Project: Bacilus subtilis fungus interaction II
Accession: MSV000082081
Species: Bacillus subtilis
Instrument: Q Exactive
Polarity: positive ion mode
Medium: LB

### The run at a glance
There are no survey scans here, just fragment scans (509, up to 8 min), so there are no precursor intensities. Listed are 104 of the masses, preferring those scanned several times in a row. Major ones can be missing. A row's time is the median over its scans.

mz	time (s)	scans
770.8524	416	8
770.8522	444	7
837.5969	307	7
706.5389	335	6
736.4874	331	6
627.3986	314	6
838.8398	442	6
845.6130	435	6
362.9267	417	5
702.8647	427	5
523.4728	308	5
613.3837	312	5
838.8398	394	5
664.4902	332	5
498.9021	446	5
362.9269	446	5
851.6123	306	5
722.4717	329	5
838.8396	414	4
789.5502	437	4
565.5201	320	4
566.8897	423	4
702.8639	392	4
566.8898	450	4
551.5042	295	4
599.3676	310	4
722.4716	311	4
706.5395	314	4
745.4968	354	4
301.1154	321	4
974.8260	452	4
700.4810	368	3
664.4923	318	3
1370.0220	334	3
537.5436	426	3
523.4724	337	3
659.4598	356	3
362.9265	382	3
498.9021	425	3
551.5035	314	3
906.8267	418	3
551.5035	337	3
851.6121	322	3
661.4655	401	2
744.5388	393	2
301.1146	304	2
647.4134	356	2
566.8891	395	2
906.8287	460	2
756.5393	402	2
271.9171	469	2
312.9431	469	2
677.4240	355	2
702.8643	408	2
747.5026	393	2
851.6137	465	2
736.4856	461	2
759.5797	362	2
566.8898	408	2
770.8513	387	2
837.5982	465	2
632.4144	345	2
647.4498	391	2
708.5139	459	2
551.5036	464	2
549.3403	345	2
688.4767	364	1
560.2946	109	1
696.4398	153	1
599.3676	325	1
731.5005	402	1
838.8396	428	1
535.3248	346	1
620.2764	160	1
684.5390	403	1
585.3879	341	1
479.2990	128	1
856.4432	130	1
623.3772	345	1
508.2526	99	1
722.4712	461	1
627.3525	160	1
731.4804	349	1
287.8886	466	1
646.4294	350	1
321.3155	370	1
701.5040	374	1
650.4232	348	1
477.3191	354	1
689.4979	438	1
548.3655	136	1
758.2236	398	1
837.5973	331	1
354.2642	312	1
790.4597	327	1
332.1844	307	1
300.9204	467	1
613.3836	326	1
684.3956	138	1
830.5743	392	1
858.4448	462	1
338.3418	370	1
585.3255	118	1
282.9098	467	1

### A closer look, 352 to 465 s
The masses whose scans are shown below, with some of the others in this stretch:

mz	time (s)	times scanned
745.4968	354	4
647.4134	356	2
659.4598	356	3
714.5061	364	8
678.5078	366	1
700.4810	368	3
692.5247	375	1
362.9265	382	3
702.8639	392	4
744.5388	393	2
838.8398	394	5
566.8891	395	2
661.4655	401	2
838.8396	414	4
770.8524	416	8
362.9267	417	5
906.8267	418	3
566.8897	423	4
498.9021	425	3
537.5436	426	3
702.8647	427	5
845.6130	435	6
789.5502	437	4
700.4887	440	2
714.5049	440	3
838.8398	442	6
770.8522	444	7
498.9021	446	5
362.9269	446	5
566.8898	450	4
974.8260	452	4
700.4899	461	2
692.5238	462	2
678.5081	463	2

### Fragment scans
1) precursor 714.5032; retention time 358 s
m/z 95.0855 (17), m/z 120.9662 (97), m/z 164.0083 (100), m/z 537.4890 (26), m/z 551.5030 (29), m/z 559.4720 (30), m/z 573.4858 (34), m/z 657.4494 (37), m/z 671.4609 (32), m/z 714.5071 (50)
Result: Ion C37H74NNaO8P+, likely [M+Na]+ of C37H74NO8P; structure open. Class: Glycerophospholipids.
Ranked candidates for C37H74NO8P [M+Na]+: CCCCCCCCCCCCCCCC(=O)OCC(COP(=O)(O)OCCNC)OC(=O)CCCCCCCCCCCCCC: 0.23; CCCCCCCCCCCCCCCC(=O)OC(COC(=O)CCCCCCCCCCCCCC)COP(=O)(O)OCCNC: 0.20; not listed: 0.57
Peaks: m/z 95.0855 C7H11+; m/z 164.0083 C2H8NNaO4P+; m/z 537.4890 C34H65O4+ (C3H9NNaO4P lost); m/z 573.4858 C35H66NaO4+ (C2H8NO4P lost); m/z 657.4494 C34H67NaO8P+ (C3H7N lost); m/z 671.4609 C35H69NaO8P+ (C2H5N lost); m/z 714.5071 C37H74NNaO8P+ (precursor)

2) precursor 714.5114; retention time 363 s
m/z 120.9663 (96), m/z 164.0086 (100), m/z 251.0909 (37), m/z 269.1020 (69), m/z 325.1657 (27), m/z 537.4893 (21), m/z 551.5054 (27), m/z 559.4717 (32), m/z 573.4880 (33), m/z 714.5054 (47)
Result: PE 34:3, C39H72NO8P, [M+H]+; phosphatidylethanolamine by its class-specific fragments. Only the total of carbons and double bonds is known.
Peaks: m/z 251.0909 C13H15O5+; m/z 537.4893 C34H65O4+ (C5H8NO4P lost); m/z 551.5054 C35H67O4+ (C4H6NO4P lost); m/z 559.4717 C36H63O4+ (C3H10NO4P lost); m/z 573.4880 C37H65O4+ (C2H8NO4P lost); m/z 714.5054 C39H73NO8P+ (precursor)

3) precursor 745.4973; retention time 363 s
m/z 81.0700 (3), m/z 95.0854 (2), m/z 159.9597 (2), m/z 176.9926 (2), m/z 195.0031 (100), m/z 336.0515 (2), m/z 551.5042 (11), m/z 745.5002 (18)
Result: Ion C38H75NaO10P+, likely [M+Na]+ of C38H75O10P; structure open. Class: Glycerophospholipids.
Peaks: m/z 195.0031 C3H9NaO6P+; m/z 745.5002 C38H75NaO10P+ (precursor)

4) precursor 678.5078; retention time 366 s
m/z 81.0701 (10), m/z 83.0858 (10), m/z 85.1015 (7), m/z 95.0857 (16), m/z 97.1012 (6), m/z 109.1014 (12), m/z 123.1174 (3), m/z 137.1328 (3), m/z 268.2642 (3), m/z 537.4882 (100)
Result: Fragments are those of a phosphatidylethanolamine. Mass fits PE 31:0, C36H72NO8P, as [M+H]+. Sum composition; the individual chains are not resolved.
Peaks: m/z 81.0701 C6H9+; m/z 83.0858 C6H11+; m/z 85.1015 C6H13+; m/z 95.0857 C7H11+; m/z 97.1012 C7H13+; m/z 109.1014 C8H13+; m/z 537.4882 C34H65O4+ (C2H8NO4P lost)

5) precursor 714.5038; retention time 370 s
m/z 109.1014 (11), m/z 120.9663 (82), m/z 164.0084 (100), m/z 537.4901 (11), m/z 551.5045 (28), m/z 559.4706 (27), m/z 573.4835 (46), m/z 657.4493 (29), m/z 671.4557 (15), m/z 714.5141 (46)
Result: Ion C37H74NNaO8P+, likely [M+Na]+ of C37H74NO8P; structure open. Class: Glycerophospholipids.
Ranked candidates for C37H74NO8P [M+Na]+: CCCCCCCCCCCCCCCC(=O)OCC(COP(=O)(O)OCCNC)OC(=O)CCCCCCCCCCCCCC: 0.23; CCCCCCCCCCCCCCCC(=O)OC(COC(=O)CCCCCCCCCCCCCC)COP(=O)(O)OCCNC: 0.20; not listed: 0.57
Peaks: m/z 109.1014 C8H13+; m/z 164.0084 C2H8NNaO4P+; m/z 537.4901 C34H65O4+ (C3H9NNaO4P lost); m/z 573.4835 C35H66NaO4+ (C2H8NO4P lost); m/z 657.4493 C34H67NaO8P+ (C3H7N lost)

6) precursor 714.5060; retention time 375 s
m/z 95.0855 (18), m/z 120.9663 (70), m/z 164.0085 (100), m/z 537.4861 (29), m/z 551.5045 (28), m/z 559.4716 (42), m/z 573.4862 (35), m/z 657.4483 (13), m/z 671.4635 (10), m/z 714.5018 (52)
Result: Ion C37H74NNaO8P+, likely [M+Na]+ of C37H74NO8P; structure open. Class: Glycerophospholipids.
Ranked candidates for C37H74NO8P [M+Na]+: CCCCCCCCCCCCCCCC(=O)OCC(COP(=O)(O)OCCNC)OC(=O)CCCCCCCCCCCCCC: 0.23; CCCCCCCCCCCCCCCC(=O)OC(COC(=O)CCCCCCCCCCCCCC)COP(=O)(O)OCCNC: 0.20; not listed: 0.57
Peaks: m/z 95.0855 C7H11+; m/z 164.0085 C2H8NNaO4P+; m/z 573.4862 C35H66NaO4+ (C2H8NO4P lost); m/z 657.4483 C34H67NaO8P+ (C3H7N lost); m/z 671.4635 C35H69NaO8P+ (C2H5N lost); m/z 714.5018 C37H74NNaO8P+ (precursor)

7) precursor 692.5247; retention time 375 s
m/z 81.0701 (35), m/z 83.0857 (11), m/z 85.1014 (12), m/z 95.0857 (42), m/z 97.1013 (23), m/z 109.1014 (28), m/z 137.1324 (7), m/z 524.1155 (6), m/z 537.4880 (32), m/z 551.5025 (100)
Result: phosphatidylethanolamine; PE 32:0; C37H74NO8P; [M+H]+. Only the total of carbons and double bonds is known.
Peaks: m/z 81.0701 C6H9+; m/z 83.0857 C6H11+; m/z 85.1014 C6H13+; m/z 95.0857 C7H11+; m/z 97.1013 C7H13+; m/z 109.1014 C8H13+; m/z 137.1324 C10H17+; m/z 537.4880 C34H65O4+ (C3H10NO4P lost); m/z 551.5025 C35H67O4+ (C2H8NO4P lost)

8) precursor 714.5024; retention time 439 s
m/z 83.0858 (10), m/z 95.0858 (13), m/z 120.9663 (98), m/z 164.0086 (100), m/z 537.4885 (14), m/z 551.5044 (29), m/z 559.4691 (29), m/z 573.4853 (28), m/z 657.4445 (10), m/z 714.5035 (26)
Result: Ion C37H74NNaO8P+, likely [M+Na]+ of C37H74NO8P; structure open. Class: Glycerophospholipids.
Peaks: m/z 83.0858 C6H11+; m/z 95.0858 C7H11+; m/z 164.0086 C2H8NNaO4P+; m/z 559.4691 C34H64NaO4+ (C3H10NO4P lost); m/z 573.4853 C35H66NaO4+ (C2H8NO4P lost); m/z 657.4445 C34H67NaO8P+ (C3H7N lost); m/z 714.5035 C37H74NNaO8P+ (precursor)

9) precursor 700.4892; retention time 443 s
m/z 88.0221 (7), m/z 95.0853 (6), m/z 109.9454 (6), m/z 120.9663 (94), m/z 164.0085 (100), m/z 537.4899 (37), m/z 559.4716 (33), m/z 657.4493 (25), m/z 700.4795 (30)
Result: Ion C36H72NNaO8P+, likely [M+Na]+ of C36H72NO8P; structure open. Class: Glycerophospholipids.
Peaks: m/z 95.0853 C7H11+; m/z 164.0085 C2H8NNaO4P+; m/z 537.4899 C34H65O4+ (C2H7NNaO4P lost); m/z 559.4716 C34H64NaO4+ (C2H8NO4P lost); m/z 657.4493 C34H67NaO8P+ (C2H5N lost)

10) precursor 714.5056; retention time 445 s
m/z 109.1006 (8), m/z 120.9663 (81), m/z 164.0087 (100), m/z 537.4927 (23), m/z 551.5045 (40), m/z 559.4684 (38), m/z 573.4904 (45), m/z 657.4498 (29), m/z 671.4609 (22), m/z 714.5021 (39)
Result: Ion C37H74NNaO8P+, likely [M+Na]+ of C37H74NO8P; structure open. Class: Glycerophospholipids.
Peaks: m/z 109.1006 C8H13+; m/z 164.0087 C2H8NNaO4P+; m/z 559.4684 C34H64NaO4+ (C3H10NO4P lost); m/z 671.4609 C35H69NaO8P+ (C2H5N lost); m/z 714.5021 C37H74NNaO8P+ (precursor)

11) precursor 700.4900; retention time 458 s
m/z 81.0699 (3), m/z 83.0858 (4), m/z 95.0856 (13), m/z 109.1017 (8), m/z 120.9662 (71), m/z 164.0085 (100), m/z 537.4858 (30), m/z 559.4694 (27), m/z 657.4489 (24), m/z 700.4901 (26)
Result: Ion C36H72NNaO8P+, likely [M+Na]+ of C36H72NO8P; structure open. Class: Glycerophospholipids.
Peaks: m/z 95.0856 C7H11+; m/z 109.1017 C8H13+; m/z 164.0085 C2H8NNaO4P+; m/z 559.4694 C34H64NaO4+ (C2H8NO4P lost); m/z 657.4489 C34H67NaO8P+ (C2H5N lost); m/z 700.4901 C36H72NNaO8P+ (precursor)

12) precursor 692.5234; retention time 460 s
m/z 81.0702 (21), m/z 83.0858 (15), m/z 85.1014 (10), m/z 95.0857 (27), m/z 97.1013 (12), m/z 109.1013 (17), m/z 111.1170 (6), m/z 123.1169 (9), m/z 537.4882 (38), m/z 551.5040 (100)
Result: phosphatidylethanolamine; PE 32:0; C37H74NO8P; [M+H]+.
Peaks: m/z 81.0702 C6H9+; m/z 83.0858 C6H11+; m/z 85.1014 C6H13+; m/z 95.0857 C7H11+; m/z 97.1013 C7H13+; m/z 109.1013 C8H13+; m/z 111.1170 C8H15+; m/z 123.1169 C9H15+; m/z 537.4882 C34H65O4+ (C3H10NO4P lost); m/z 551.5040 C35H67O4+ (C2H8NO4P lost)

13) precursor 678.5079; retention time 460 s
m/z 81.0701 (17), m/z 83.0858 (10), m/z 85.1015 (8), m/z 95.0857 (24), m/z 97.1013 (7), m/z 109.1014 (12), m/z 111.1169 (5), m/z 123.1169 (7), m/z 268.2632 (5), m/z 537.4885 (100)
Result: phosphatidylethanolamine; PE 31:0; C36H72NO8P; [M+H]+.
Peaks: m/z 81.0701 C6H9+; m/z 83.0858 C6H11+; m/z 85.1015 C6H13+; m/z 95.0857 C7H11+; m/z 97.1013 C7H13+; m/z 109.1014 C8H13+; m/z 111.1169 C8H15+; m/z 123.1169 C9H15+; m/z 268.2632 C17H34NO+; m/z 537.4885 C34H65O4+ (C2H8NO4P lost)

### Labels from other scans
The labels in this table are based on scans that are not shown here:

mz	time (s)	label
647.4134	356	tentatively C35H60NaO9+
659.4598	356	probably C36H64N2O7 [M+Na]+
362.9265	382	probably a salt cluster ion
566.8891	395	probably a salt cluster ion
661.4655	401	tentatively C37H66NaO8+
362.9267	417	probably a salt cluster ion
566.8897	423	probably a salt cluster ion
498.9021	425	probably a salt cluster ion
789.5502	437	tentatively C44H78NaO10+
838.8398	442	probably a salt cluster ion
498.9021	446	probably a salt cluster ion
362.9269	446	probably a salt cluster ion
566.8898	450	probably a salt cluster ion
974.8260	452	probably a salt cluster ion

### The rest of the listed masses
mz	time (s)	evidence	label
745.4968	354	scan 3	probably C38H75O10P [M+Na]+
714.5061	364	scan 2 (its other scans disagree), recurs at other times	PE 34:3, C39H72NO8P [M+H]+ (perhaps background, or a peak's tail)
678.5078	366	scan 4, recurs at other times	PE 31:0, C36H72NO8P [M+H]+ (perhaps background, or a peak's tail)
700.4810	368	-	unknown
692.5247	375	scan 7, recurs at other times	PE 32:0, C37H74NO8P [M+H]+ (perhaps background, or a peak's tail)
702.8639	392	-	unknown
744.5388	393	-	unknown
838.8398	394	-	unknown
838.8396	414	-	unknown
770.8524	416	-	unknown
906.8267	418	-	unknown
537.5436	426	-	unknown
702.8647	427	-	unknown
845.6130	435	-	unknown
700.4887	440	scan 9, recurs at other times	probably C36H72NO8P [M+Na]+ (perhaps background, or a peak's tail)
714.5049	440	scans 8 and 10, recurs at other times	probably C37H74NO8P [M+Na]+ (perhaps background, or a peak's tail)
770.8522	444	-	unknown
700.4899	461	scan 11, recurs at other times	probably C36H72NO8P [M+Na]+ (perhaps background, or a peak's tail)
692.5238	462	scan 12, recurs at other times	PE 32:0, C37H74NO8P [M+H]+ (perhaps background, or a peak's tail)
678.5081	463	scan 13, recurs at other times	PE 31:0, C36H72NO8P [M+H]+ (perhaps background, or a peak's tail)